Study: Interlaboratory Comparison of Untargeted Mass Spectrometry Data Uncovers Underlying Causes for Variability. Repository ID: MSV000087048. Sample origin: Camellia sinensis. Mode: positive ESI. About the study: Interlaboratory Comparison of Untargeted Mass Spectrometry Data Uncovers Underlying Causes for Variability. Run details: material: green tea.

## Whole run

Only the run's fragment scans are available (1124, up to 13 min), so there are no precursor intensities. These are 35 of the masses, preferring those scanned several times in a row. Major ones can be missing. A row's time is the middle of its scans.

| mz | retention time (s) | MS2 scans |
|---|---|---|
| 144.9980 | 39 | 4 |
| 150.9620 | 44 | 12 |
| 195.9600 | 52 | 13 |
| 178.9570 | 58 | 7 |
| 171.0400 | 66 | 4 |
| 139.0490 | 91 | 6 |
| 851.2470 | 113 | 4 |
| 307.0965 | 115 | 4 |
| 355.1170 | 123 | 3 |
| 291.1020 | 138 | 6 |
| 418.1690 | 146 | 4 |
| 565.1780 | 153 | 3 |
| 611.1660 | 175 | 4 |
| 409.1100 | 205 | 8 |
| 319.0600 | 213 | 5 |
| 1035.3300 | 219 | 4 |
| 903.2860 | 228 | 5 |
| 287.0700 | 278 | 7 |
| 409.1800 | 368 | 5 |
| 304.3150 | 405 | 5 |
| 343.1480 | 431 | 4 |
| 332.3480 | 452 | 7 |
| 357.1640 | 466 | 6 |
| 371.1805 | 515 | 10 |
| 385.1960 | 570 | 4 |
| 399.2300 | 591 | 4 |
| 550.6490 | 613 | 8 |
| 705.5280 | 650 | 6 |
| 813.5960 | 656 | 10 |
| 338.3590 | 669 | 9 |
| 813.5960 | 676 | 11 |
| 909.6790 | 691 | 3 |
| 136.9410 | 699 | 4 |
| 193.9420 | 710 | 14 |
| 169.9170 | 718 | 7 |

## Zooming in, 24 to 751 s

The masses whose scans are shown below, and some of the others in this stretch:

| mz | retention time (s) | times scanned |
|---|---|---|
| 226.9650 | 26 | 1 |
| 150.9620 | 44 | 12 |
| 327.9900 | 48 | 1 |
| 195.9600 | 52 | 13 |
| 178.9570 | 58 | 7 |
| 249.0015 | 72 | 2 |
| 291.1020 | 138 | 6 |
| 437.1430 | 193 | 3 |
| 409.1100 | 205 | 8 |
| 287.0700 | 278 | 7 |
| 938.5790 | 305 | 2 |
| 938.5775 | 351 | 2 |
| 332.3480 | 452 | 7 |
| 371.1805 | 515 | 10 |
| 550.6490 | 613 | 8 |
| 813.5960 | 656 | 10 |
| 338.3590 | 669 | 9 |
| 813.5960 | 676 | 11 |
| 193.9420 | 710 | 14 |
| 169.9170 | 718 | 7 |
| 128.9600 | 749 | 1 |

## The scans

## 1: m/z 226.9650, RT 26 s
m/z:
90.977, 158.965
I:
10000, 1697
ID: Likely inorganic or metal-containing ion.

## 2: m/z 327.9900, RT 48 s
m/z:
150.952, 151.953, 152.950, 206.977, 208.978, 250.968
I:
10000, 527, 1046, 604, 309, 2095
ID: Likely inorganic or metal-containing ion.

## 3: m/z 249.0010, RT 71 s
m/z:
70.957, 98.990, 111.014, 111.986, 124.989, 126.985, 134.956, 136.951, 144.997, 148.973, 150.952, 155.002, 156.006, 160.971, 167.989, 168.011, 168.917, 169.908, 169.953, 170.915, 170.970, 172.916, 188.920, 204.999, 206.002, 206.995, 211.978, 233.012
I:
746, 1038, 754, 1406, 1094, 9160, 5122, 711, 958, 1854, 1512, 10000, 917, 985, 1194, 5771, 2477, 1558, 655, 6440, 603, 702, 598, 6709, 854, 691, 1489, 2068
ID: Reads as iron adduct ion (FeC11H13OS+).

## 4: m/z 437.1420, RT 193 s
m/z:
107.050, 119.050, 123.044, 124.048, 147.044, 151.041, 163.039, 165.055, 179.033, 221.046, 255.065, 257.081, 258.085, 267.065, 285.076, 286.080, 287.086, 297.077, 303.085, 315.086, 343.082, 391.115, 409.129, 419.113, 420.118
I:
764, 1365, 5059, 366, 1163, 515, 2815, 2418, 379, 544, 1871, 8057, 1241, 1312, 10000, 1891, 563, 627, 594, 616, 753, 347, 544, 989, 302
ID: C21H25O10+; most likely C21H24O10 as [M+H]+. No structure assigned.
Assigned peaks:
- 343.082 C18H15O7+
- 315.086 C17H15O6+ loss of C4H10O4
- 303.085 C16H15O6+ loss of C5H10O4
- 285.076 C16H13O5+ loss of C5H12O5
- 257.081 C15H13O4+ loss of C6H12O6
- 255.065 C15H11O4+ loss of C6H14O6
- 221.046 C11H9O5+
- 165.055 C9H9O3+
- 163.039 C9H7O3+
- 151.041 C8H7O3+
- 147.044 C9H7O2+
- 123.044 C7H7O2+
- 119.050 C8H7O+
- 107.050 C7H7O+

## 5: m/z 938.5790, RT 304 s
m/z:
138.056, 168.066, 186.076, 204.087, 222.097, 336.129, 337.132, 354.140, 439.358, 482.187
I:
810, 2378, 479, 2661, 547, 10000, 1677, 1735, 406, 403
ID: Ion formula probably C50H84NO15+.
Assigned peaks:
- 439.358 C30H47O2+
- 354.140 C13H24NO10+
- 336.129 C13H22NO9+
- 222.097 C8H16NO6+
- 204.087 C8H14NO5+
- 186.076 C8H12NO4+
- 168.066 C8H10NO3+
- 138.056 C7H8NO2+

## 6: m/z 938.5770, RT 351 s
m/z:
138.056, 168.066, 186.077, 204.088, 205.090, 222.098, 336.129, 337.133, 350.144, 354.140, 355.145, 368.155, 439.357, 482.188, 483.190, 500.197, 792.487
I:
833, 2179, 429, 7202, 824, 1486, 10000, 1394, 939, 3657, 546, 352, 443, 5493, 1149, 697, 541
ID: Ion formula probably C50H84NO15+.
Assigned peaks:
- 792.487 C43H70NO12+ loss of C7H14O3
- 439.357 C30H47O2+
- 354.140 C13H24NO10+
- 350.144 C14H24NO9+
- 336.129 C13H22NO9+
- 222.098 C8H16NO6+
- 204.088 C8H14NO5+
- 186.077 C8H12NO4+
- 168.066 C8H10NO3+
- 138.056 C7H8NO2+

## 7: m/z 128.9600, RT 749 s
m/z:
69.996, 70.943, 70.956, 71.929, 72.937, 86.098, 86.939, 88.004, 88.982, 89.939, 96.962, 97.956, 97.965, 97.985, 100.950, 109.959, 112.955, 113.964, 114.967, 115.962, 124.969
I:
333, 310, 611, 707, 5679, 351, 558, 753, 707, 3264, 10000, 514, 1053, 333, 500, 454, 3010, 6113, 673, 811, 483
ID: Likely inorganic or metal-containing ion.

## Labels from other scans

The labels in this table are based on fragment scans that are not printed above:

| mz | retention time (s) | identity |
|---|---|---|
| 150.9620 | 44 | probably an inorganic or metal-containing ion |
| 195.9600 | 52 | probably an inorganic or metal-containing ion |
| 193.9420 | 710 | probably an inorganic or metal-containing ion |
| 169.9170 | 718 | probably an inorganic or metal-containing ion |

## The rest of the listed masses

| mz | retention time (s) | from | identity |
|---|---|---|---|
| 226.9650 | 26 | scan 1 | probably an inorganic or metal-containing ion |
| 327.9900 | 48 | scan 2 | probably an inorganic or metal-containing ion |
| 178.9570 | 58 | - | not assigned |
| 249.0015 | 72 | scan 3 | probably an iron adduct ion |
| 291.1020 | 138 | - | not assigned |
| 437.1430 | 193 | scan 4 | probably C21H24O10 [M+H]+ |
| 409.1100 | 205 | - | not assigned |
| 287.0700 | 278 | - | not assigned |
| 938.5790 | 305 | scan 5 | tentatively C50H84NO15+ |
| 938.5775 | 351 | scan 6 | tentatively C50H84NO15+ |
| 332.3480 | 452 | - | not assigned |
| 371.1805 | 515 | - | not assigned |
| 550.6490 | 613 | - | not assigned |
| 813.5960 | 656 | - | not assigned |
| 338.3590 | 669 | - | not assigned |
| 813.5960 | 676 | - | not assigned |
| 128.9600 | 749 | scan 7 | probably an inorganic or metal-containing ion |